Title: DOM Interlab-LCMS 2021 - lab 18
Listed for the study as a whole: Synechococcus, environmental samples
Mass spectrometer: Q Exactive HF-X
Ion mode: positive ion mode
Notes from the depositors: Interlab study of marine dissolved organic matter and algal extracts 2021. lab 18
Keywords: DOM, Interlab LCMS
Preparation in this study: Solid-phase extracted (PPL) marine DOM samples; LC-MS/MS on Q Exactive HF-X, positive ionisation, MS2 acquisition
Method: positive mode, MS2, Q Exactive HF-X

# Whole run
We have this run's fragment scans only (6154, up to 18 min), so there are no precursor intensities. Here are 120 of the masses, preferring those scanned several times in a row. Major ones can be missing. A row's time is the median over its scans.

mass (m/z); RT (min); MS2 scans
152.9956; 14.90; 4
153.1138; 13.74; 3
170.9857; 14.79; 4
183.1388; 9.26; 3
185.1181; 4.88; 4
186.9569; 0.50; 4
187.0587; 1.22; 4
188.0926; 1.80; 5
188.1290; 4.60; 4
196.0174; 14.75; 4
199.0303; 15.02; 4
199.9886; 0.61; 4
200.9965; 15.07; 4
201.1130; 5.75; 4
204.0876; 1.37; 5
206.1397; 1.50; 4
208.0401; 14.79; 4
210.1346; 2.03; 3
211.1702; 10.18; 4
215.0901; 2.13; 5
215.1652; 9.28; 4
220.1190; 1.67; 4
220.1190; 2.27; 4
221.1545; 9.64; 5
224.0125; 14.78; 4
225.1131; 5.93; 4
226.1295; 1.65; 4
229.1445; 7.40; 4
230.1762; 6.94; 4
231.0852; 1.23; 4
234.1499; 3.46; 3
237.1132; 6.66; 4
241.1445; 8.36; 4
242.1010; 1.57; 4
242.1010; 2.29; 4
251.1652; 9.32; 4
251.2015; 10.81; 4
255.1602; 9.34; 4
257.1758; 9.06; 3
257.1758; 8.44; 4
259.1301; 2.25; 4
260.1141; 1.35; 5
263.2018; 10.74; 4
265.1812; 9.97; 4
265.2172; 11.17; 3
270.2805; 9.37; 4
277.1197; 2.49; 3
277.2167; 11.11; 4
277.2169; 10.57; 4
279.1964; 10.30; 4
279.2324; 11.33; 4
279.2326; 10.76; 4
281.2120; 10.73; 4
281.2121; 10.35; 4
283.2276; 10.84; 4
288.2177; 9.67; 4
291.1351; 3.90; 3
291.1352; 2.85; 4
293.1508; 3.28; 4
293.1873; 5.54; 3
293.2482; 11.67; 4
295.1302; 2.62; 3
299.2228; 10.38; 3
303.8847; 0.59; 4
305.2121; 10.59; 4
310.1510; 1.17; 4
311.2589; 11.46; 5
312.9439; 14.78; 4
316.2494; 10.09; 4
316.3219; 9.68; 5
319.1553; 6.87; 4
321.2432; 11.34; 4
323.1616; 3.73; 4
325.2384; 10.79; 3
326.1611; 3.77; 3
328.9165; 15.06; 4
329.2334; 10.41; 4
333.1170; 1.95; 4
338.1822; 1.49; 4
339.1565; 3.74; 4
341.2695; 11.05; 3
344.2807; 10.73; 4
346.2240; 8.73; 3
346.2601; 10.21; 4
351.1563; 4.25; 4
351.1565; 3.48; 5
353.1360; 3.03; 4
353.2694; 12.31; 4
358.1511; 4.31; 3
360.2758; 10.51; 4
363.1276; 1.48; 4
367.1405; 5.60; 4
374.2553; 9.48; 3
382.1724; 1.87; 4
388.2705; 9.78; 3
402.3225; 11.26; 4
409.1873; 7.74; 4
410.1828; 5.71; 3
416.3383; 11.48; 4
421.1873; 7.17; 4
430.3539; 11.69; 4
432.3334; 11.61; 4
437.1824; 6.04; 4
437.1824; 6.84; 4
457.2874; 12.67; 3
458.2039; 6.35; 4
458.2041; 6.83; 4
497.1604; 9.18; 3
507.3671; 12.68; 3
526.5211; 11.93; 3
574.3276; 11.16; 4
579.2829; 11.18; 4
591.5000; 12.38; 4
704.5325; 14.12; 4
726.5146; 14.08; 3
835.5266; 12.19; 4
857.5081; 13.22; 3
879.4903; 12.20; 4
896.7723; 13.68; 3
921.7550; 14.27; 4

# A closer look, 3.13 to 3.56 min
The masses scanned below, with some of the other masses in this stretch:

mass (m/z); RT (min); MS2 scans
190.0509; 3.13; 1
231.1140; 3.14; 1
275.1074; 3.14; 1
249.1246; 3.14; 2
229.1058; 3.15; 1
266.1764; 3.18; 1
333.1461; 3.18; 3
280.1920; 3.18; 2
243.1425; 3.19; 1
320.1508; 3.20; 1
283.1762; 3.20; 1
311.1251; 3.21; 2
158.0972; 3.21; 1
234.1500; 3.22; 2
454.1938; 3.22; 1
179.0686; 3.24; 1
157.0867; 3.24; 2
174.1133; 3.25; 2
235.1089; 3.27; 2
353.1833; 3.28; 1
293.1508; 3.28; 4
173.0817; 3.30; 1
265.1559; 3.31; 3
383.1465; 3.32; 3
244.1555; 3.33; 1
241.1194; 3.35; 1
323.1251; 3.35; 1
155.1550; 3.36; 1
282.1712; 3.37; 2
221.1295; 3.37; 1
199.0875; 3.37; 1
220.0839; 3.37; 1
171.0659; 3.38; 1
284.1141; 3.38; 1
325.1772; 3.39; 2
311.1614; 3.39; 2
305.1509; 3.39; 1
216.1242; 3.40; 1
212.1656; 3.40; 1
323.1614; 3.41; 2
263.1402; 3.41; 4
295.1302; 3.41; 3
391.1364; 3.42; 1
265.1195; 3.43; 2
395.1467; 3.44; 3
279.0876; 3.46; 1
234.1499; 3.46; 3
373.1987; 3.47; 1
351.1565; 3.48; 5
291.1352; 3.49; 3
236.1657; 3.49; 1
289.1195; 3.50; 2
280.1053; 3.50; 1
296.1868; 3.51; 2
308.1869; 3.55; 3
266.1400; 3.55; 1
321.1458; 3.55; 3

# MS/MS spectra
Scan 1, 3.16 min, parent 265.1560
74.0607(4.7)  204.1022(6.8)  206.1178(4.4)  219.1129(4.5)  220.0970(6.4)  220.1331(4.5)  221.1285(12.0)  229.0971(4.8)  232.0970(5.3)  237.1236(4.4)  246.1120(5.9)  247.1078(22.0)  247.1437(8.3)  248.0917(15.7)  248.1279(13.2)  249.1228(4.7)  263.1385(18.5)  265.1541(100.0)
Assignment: Ion formula probably C14H21N2O3+.
Fragment ions: 265.1541 = precursor; 249.1228 = C13H17N2O3+ (CH4 lost); 248.1279 = C14H18NO3+ (NH3 lost); 247.1437 = C14H19N2O2+ (H2O lost); 237.1236 = C12H17N2O3+ (C2H4 lost); 221.1285 = C12H17N2O2+ (C2H4O lost); 220.1331 = C13H18NO2+ (CH3NO lost); 220.0970 = C12H14NO3+ (C2H7N lost); 219.1129 = C12H15N2O2+ (C2H6O lost); 206.1178 = C12H16NO2+ (C2H5NO lost); 204.1022 = C12H14NO2+ (C2H7NO lost); 74.0607 = C3H8NO+

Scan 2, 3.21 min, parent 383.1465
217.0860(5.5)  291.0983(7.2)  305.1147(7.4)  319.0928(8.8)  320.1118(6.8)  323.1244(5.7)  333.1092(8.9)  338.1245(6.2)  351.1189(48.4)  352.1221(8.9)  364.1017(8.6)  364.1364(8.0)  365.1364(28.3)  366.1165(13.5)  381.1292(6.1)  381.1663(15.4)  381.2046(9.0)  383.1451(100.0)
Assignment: Ion C17H23N2O8+, likely [M+H]+ of C17H22N2O8; structure open. This scan alone may not settle the call.
Fragment ions: 383.1451 = precursor; 365.1364 = C17H21N2O7+ (H2O lost); 351.1189 = C16H19N2O7+ (CH4O lost); 338.1245 = C16H20NO7+ (CH3NO lost); 333.1092 = C16H17N2O6+; 323.1244 = C15H19N2O6+ (C2H4O2 lost); 320.1118 = C16H18NO6+ (CH5NO2 lost); 319.0928 = C15H15N2O6+; 305.1147 = C15H17N2O5+ (C2H6O3 lost); 291.0983 = C14H15N2O5+ (C3H8O3 lost); 217.0860 = C13H13O3+

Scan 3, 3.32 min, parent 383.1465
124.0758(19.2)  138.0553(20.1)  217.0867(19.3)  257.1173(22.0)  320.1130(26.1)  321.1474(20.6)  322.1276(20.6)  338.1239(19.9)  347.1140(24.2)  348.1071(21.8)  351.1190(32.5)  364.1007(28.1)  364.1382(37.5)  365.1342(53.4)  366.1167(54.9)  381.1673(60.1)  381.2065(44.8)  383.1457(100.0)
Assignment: Ion formula probably C17H23N2O8+. This scan alone may not settle the call.
Fragment ions: 383.1457 = precursor; 365.1342 = C17H21N2O7+ (H2O lost); 351.1190 = C16H19N2O7+ (CH4O lost); 348.1071 = C17H18NO7+ (H2O + NH3 lost); 338.1239 = C16H20NO7+ (CH3NO lost); 322.1276 = C16H20NO6+ (CH3NO2 lost); 320.1130 = C16H18NO6+ (CH5NO2 lost); 257.1173 = C16H17O3+; 217.0867 = C13H13O3+; 138.0553 = C7H8NO2+; 124.0758 = C7H10NO+

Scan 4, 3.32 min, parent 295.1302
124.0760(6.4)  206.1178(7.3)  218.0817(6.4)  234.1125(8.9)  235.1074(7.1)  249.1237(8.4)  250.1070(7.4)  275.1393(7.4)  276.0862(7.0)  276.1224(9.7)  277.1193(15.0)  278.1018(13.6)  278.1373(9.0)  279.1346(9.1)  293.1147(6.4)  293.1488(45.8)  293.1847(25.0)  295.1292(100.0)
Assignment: Ion C14H19N2O5+, likely [M+H]+ of C14H18N2O5; structure open.
Fragment ions: 295.1292 = precursor; 278.1018 = C14H16NO5+ (NH3 lost); 277.1193 = C14H17N2O4+ (H2O lost); 250.1070 = C13H16NO4+ (CH3NO lost); 249.1237 = C13H17N2O3+ (CH2O2 lost); 235.1074 = C12H15N2O3+ (C2H4O2 lost); 234.1125 = C13H16NO3+ (CH3NO2 lost); 218.0817 = C12H12NO3+ (C2H7NO2 lost); 206.1178 = C12H16NO2+ (C2H3NO3 lost); 124.0760 = C7H10NO+

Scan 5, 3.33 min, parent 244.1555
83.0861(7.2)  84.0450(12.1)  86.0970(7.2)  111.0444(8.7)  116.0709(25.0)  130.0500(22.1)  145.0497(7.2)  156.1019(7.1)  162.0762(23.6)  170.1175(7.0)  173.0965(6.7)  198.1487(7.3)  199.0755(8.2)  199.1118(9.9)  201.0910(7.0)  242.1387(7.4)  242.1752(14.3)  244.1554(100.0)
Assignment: Ion formula C12H22NO4+; adduct and structure open.
Fragment ions: 244.1554 = precursor; 198.1487 = C11H20NO2+ (CH2O2 lost); 173.0965 = C12H13O+; 170.1175 = C9H16NO2+ (C3H6O2 lost); 162.0762 = C6H12NO4+ (C6H10 lost); 156.1019 = C8H14NO2+ (C4H8O2 lost); 145.0497 = C6H9O4+ (C6H13N lost); 130.0500 = C5H8NO3+; 116.0709 = C5H10NO2+; 111.0444 = C6H7O2+; 86.0970 = C5H12N+; 84.0450 = C4H6NO+; 83.0861 = C6H11+

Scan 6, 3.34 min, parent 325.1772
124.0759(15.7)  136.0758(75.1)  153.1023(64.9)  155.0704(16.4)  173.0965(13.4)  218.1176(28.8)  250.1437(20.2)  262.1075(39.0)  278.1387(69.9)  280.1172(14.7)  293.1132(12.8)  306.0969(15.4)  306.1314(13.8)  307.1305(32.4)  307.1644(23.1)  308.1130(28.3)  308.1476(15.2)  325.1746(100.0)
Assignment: Ion formula C16H25N2O5+; adduct and structure open.
Fragment ions: 325.1746 = precursor; 307.1644 = C16H23N2O4+ (H2O lost); 280.1172 = C14H18NO5+ (C2H7N lost); 278.1387 = C15H20NO4+ (CH5NO lost); 262.1075 = C14H16NO4+; 250.1437 = C14H20NO3+ (C2H5NO2 lost); 218.1176 = C13H16NO2+; 173.0965 = C12H13O+; 155.0704 = C8H11O3+; 153.1023 = C8H13N2O+; 136.0758 = C8H10NO+; 124.0759 = C7H10NO+

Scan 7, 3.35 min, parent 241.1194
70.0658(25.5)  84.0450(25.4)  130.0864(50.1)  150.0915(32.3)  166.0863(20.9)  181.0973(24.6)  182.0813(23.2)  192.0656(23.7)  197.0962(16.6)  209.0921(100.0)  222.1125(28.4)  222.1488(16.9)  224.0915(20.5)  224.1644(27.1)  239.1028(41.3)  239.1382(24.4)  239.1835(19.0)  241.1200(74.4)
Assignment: Ion formula C11H17N2O4+; adduct and structure open.
Fragment ions: 241.1200 = precursor; 224.0915 = C11H14NO4+ (NH3 lost); 209.0921 = C10H13N2O3+ (CH4O lost); 192.0656 = C10H10NO3+; 182.0813 = C9H12NO3+ (C2H5NO lost); 181.0973 = C9H13N2O2+ (C2H4O2 lost); 166.0863 = C9H12NO2+ (C2H5NO2 lost); 150.0915 = C9H12NO+ (C2H5NO3 lost); 130.0864 = C6H12NO2+; 84.0450 = C4H6NO+; 70.0658 = C4H8N+

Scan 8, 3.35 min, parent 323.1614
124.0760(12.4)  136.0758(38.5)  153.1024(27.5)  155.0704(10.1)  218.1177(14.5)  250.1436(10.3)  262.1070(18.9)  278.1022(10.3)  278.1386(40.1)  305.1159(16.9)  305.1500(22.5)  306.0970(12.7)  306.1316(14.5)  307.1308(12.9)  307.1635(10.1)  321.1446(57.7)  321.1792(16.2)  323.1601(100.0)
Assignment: Ion formula C16H23N2O5+; adduct and structure open. This scan alone may not settle the call.
Fragment ions: 323.1601 = precursor; 307.1308 = C15H19N2O5+ (CH4 lost); 305.1500 = C16H21N2O4+ (H2O lost); 278.1386 = C15H20NO4+ (CH3NO lost); 278.1022 = C14H16NO5+ (C2H7N lost); 262.1070 = C14H16NO4+ (C2H7NO lost); 250.1436 = C14H20NO3+ (C2H3NO2 lost); 218.1177 = C13H16NO2+; 155.0704 = C8H11O3+; 153.1024 = C8H13N2O+; 136.0758 = C8H10NO+; 124.0760 = C7H10NO+

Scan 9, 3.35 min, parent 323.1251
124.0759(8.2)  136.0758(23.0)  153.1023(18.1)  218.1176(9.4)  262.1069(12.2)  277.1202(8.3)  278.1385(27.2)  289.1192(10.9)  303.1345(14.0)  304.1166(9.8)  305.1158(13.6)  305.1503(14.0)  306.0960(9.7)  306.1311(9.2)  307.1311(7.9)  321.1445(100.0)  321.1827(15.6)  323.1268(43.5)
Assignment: Ion formula probably C15H19N2O6+. This scan alone may not settle the call.

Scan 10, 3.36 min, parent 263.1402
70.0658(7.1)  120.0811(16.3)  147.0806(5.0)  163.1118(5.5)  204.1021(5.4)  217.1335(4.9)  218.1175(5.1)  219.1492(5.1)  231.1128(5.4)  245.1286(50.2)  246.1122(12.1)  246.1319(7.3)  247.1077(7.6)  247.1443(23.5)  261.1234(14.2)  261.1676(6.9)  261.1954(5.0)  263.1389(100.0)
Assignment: Ion formula C14H19N2O3+; adduct and structure open.
Fragment ions: 263.1389 = precursor; 247.1077 = C13H15N2O3+ (CH4 lost); 246.1122 = C14H16NO3+ (NH3 lost); 245.1286 = C14H17N2O2+ (H2O lost); 231.1128 = C13H15N2O2+ (CH4O lost); 219.1492 = C13H19N2O+ (CO2 lost); 218.1175 = C13H16NO2+ (CH3NO lost); 217.1335 = C13H17N2O+ (CH2O2 lost); 204.1021 = C12H14NO2+ (C2H5NO lost); 163.1118 = C11H15O+; 147.0806 = C10H11O+; 120.0811 = C8H10N+; 70.0658 = C4H8N+

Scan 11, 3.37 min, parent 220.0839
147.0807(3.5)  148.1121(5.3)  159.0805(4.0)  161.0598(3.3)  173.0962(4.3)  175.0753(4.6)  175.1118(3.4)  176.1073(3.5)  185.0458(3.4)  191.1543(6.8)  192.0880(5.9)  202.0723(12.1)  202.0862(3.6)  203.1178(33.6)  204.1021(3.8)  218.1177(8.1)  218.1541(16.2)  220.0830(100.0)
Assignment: Ion formula probably C9H10N5O2+. This spectrum alone may not be enough to confirm it.

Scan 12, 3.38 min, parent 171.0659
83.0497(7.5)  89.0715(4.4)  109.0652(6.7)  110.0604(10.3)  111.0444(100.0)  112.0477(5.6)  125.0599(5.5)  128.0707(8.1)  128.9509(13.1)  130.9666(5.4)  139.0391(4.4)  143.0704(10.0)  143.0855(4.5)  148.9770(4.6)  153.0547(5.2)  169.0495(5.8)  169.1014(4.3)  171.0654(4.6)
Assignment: Ion C8H11O4+, likely [M+H]+ of C8H10O4; structure open.
Fragment ions: 171.0654 = precursor; 153.0547 = C8H9O3+ (H2O lost); 143.0704 = C7H11O3+ (CO lost); 139.0391 = C7H7O3+ (CH4O lost); 125.0599 = C7H9O2+ (CH2O2 lost); 111.0444 = C6H7O2+ (C2H4O2 lost); 109.0652 = C7H9O+ (CH2O3 lost); 83.0497 = C5H7O+ (C3H4O3 lost)

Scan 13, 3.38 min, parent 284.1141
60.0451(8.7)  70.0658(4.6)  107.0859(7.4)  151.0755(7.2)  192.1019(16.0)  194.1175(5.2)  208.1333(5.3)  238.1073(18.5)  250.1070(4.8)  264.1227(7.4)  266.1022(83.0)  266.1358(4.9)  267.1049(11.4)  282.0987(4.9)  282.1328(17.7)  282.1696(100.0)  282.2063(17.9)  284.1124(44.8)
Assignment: Ion C13H18NO6+, likely [M+H]+ of C13H17NO6; structure open.

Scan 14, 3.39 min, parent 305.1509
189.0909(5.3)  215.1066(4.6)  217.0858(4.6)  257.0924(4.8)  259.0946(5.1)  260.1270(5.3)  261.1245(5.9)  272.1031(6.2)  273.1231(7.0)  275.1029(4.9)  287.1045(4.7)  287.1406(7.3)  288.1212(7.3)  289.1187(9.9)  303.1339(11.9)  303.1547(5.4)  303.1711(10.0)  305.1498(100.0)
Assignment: Ion formula probably C16H21N2O4+.
Fragment ions: 305.1498 = precursor; 289.1187 = C15H17N2O4+ (CH4 lost); 287.1406 = C16H19N2O3+ (H2O lost); 275.1029 = C14H15N2O4+ (C2H6 lost); 273.1231 = C15H17N2O3+ (CH4O lost); 261.1245 = C14H17N2O3+ (C2H4O lost); 257.0924 = C14H13N2O3+; 217.0858 = C13H13O3+ (C3H8N2O lost); 215.1066 = C14H15O2+ (C2H6N2O2 lost); 189.0909 = C12H13O2+
Candidates, with the chance of each: Noroxymorphone, O=C1CCC2(O)C3Cc4ccc(O)c5c4C2(CCN3)C1O5 as [M+NH4]+: 6%; Tomaymycin, CC=C1CC2C(OC)Nc3cc(O)c(OC)cc3C(=O)N2C1 as [M+H]+: 6%; not listed: 88%

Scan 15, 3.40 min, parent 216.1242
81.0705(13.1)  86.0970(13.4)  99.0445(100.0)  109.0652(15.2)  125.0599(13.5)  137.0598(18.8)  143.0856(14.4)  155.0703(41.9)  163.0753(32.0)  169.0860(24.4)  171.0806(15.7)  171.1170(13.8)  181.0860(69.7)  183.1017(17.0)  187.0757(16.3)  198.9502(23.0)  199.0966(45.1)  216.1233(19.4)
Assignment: Ion C10H18NO4+, likely [M+NH4]+ of C10H14O4; structure open.
Fragment ions: 216.1233 = precursor; 199.0966 = C10H15O4+ (NH3 lost); 181.0860 = C10H13O3+ (H2O + NH3 lost); 169.0860 = C9H13O3+ (CH5NO lost); 163.0753 = C10H11O2+ (2 H2O + NH3 lost); 155.0703 = C8H11O3+ (C2H7NO lost); 137.0598 = C8H9O2+; 125.0599 = C7H9O2+ (C3H9NO2 lost); 109.0652 = C7H9O+; 99.0445 = C5H7O2+; 81.0705 = C6H9+

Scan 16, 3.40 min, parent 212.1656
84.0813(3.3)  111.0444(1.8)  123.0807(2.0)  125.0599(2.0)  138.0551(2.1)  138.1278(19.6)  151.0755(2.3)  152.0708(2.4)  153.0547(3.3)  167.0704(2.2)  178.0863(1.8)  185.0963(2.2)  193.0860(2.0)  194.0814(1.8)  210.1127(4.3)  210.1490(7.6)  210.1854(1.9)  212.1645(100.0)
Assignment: Ion C12H22NO2+, likely [M+H]+ of C12H21NO2; structure open.

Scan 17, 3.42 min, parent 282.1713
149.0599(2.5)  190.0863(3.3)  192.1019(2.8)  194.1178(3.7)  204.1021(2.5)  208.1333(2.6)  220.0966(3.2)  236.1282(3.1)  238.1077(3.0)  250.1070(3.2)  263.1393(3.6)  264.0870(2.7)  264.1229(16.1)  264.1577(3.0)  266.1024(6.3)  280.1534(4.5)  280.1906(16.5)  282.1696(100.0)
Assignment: Ion C15H24NO4+, likely [M+H]+ of C15H23NO4; structure open.

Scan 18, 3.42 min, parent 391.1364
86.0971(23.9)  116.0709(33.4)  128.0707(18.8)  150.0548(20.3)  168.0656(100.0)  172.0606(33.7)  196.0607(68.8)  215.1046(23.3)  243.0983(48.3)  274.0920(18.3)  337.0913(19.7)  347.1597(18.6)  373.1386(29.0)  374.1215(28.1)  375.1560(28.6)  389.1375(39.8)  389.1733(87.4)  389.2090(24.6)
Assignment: Mass differences fit C6H8O6 to 215.1046. Small ions: 116.0709 C5H10NO2+, 86.0971 C5H12N+.

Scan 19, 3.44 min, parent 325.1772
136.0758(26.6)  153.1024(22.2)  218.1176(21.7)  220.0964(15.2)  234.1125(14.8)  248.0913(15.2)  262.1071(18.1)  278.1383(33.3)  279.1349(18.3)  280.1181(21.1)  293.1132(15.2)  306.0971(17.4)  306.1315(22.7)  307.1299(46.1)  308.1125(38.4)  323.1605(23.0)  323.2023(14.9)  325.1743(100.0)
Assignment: Ion formula probably C16H25N2O5+.
Fragment ions: 325.1743 = precursor; 280.1181 = C14H18NO5+ (C2H7N lost); 279.1349 = C14H19N2O4+ (C2H6O lost); 278.1383 = C15H20NO4+ (CH5NO lost); 262.1071 = C14H16NO4+; 248.0913 = C13H14NO4+; 234.1125 = C13H16NO3+ (C3H9NO2 lost); 220.0964 = C12H14NO3+; 218.1176 = C13H16NO2+; 153.1024 = C8H13N2O+; 136.0758 = C8H10NO+

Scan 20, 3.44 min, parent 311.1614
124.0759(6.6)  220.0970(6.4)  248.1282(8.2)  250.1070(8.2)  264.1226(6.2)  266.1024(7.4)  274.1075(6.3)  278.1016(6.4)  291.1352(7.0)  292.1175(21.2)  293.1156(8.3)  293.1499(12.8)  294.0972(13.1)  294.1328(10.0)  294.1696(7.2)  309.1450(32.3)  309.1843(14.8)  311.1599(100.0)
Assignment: Ion formula C15H23N2O5+; adduct and structure open.
Fragment ions: 311.1599 = precursor; 294.1328 = C15H20NO5+ (NH3 lost); 293.1499 = C15H21N2O4+ (H2O lost); 266.1024 = C13H16NO5+ (C2H7N lost); 264.1226 = C14H18NO4+ (CH5NO lost); 250.1070 = C13H16NO4+ (C2H7NO lost); 248.1282 = C14H18NO3+ (CH5NO2 lost); 220.0970 = C12H14NO3+ (C3H9NO2 lost); 124.0759 = C7H10NO+

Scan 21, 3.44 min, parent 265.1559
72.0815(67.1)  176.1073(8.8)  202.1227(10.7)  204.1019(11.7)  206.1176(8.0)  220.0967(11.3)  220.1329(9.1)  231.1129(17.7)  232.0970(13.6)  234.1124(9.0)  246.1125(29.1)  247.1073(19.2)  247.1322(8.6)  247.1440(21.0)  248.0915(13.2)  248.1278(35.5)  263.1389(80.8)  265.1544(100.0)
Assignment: Ion formula C14H21N2O3+; adduct and structure open.
Fragment ions: 265.1544 = precursor; 248.1278 = C14H18NO3+ (NH3 lost); 247.1440 = C14H19N2O2+ (H2O lost); 234.1124 = C13H16NO3+ (CH5N lost); 231.1129 = C13H15N2O2+; 220.1329 = C13H18NO2+ (CH3NO lost); 220.0967 = C12H14NO3+ (C2H7N lost); 206.1176 = C12H16NO2+ (C2H5NO lost); 204.1019 = C12H14NO2+ (C2H7NO lost); 202.1227 = C13H16NO+ (CH5NO2 lost); 176.1073 = C11H14NO+ (C3H7NO2 lost); 72.0815 = C4H10N+

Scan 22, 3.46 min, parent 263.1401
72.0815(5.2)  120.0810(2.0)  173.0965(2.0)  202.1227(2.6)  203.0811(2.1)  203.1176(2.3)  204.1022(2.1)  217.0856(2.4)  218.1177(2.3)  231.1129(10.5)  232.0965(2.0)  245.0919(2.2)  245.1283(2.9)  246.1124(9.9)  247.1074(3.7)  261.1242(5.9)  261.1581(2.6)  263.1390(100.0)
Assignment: Ion formula C14H19N2O3+; adduct and structure open.
Fragment ions: 263.1390 = precursor; 247.1074 = C13H15N2O3+ (CH4 lost); 246.1124 = C14H16NO3+ (NH3 lost); 245.1283 = C14H17N2O2+ (H2O lost); 232.0965 = C13H14NO3+ (CH5N lost); 231.1129 = C13H15N2O2+ (CH4O lost); 218.1177 = C13H16NO2+ (CH3NO lost); 217.0856 = C13H13O3+ (CH6N2 lost); 204.1022 = C12H14NO2+ (C2H5NO lost); 203.1176 = C12H15N2O+ (C2H4O2 lost); 203.0811 = C11H11N2O2+ (C3H8O lost); 202.1227 = C13H16NO+ (CH3NO2 lost); 173.0965 = C12H13O+ (C2H6N2O2 lost); 120.0810 = C8H10N+; 72.0815 = C4H10N+

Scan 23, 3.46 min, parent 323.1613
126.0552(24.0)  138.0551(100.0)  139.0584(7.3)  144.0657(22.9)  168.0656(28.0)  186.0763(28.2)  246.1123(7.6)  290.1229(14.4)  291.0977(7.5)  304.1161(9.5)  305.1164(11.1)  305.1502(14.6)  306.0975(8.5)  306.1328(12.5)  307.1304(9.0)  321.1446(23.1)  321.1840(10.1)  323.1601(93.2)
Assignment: Ion formula C16H23N2O5+; adduct and structure open.
Fragment ions: 323.1601 = precursor; 307.1304 = C15H19N2O5+ (CH4 lost); 306.1328 = C16H20NO5+ (NH3 lost); 305.1502 = C16H21N2O4+ (H2O lost); 246.1123 = C14H16NO3+ (C2H7NO2 lost); 186.0763 = C8H12NO4+; 168.0656 = C8H10NO3+; 144.0657 = C6H10NO3+; 138.0551 = C7H8NO2+; 126.0552 = C6H8NO2+

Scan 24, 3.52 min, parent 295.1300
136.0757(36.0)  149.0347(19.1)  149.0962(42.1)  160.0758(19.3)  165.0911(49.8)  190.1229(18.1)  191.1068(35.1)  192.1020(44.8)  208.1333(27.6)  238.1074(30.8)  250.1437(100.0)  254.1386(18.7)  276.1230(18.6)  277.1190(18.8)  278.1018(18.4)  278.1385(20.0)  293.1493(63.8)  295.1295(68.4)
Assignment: Ion C14H19N2O5+, likely [M+H]+ of C14H18N2O5; structure open.
Fragment ions: 295.1295 = precursor; 278.1018 = C14H16NO5+ (NH3 lost); 277.1190 = C14H17N2O4+ (H2O lost); 238.1074 = C12H16NO4+ (C2H3NO lost); 208.1333 = C12H18NO2+ (C2HNO3 lost); 192.1020 = C11H14NO2+; 191.1068 = C12H15O2+; 190.1229 = C12H16NO+; 165.0911 = C10H13O2+; 160.0758 = C10H10NO+; 149.0962 = C10H13O+; 149.0347 = C7H5N2O2+; 136.0757 = C8H10NO+

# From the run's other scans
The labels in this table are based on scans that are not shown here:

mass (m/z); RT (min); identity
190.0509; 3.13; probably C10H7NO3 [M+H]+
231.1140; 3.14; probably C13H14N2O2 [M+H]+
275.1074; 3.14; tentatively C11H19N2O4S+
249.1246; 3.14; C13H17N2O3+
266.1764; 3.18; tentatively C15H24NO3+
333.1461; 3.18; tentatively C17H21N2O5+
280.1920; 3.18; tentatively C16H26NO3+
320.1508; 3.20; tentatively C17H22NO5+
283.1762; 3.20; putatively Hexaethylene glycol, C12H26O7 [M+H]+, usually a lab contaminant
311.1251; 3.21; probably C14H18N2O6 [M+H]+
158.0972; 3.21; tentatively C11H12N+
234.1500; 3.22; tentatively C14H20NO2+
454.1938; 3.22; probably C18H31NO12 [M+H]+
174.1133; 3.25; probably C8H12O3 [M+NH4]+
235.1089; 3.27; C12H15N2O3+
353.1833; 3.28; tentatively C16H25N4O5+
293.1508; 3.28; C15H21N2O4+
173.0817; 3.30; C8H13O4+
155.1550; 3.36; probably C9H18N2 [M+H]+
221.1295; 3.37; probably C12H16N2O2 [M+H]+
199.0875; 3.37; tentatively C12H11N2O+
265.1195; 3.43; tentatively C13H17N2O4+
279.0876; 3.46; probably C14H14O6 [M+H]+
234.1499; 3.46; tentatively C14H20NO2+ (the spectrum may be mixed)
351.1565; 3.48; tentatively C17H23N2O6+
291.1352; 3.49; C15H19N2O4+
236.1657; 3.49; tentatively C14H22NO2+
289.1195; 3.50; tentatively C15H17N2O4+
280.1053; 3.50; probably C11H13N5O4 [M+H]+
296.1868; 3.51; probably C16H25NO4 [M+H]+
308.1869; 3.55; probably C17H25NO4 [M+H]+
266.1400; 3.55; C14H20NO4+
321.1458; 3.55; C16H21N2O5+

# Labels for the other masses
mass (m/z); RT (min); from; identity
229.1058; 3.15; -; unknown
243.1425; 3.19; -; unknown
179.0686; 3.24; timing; probably [M+Na]+ of the molecule that gives 174.1133 (C8H12O3)
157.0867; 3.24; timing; probably [M+H]+ of the molecule that gives 174.1133 (C8H12O3)
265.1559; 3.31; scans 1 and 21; tentatively C14H21N2O3+
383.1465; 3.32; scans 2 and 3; probably C17H22N2O8 [M+H]+
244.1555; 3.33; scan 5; C12H22NO4+
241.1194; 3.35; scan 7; C11H17N2O4+
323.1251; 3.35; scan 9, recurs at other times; tentatively C15H19N2O6+ (perhaps background, or a peak's tail)
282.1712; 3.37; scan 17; probably C15H23NO4 [M+H]+
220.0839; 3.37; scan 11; tentatively C9H10N5O2+
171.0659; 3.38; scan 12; probably C8H10O4 [M+H]+
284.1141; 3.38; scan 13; probably C13H17NO6 [M+H]+
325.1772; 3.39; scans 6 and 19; C16H25N2O5+
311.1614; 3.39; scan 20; C15H23N2O5+
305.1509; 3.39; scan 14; tentatively C16H21N2O4+
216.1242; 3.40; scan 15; probably C10H14O4 [M+NH4]+
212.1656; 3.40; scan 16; probably C12H21NO2 [M+H]+
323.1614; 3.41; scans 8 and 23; probably C16H23N2O5+
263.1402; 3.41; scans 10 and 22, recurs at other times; C14H19N2O3+ (perhaps background, or a peak's tail)
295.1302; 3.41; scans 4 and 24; probably C14H18N2O5 [M+H]+
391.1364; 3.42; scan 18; unknown
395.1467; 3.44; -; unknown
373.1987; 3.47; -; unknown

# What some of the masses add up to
- At 3.25 min, 3 masses probably come from one molecule, C8H12O3: 174.1133 [M+NH4]+, 157.0867 [M+H]+ and 179.0686 [M+Na]+.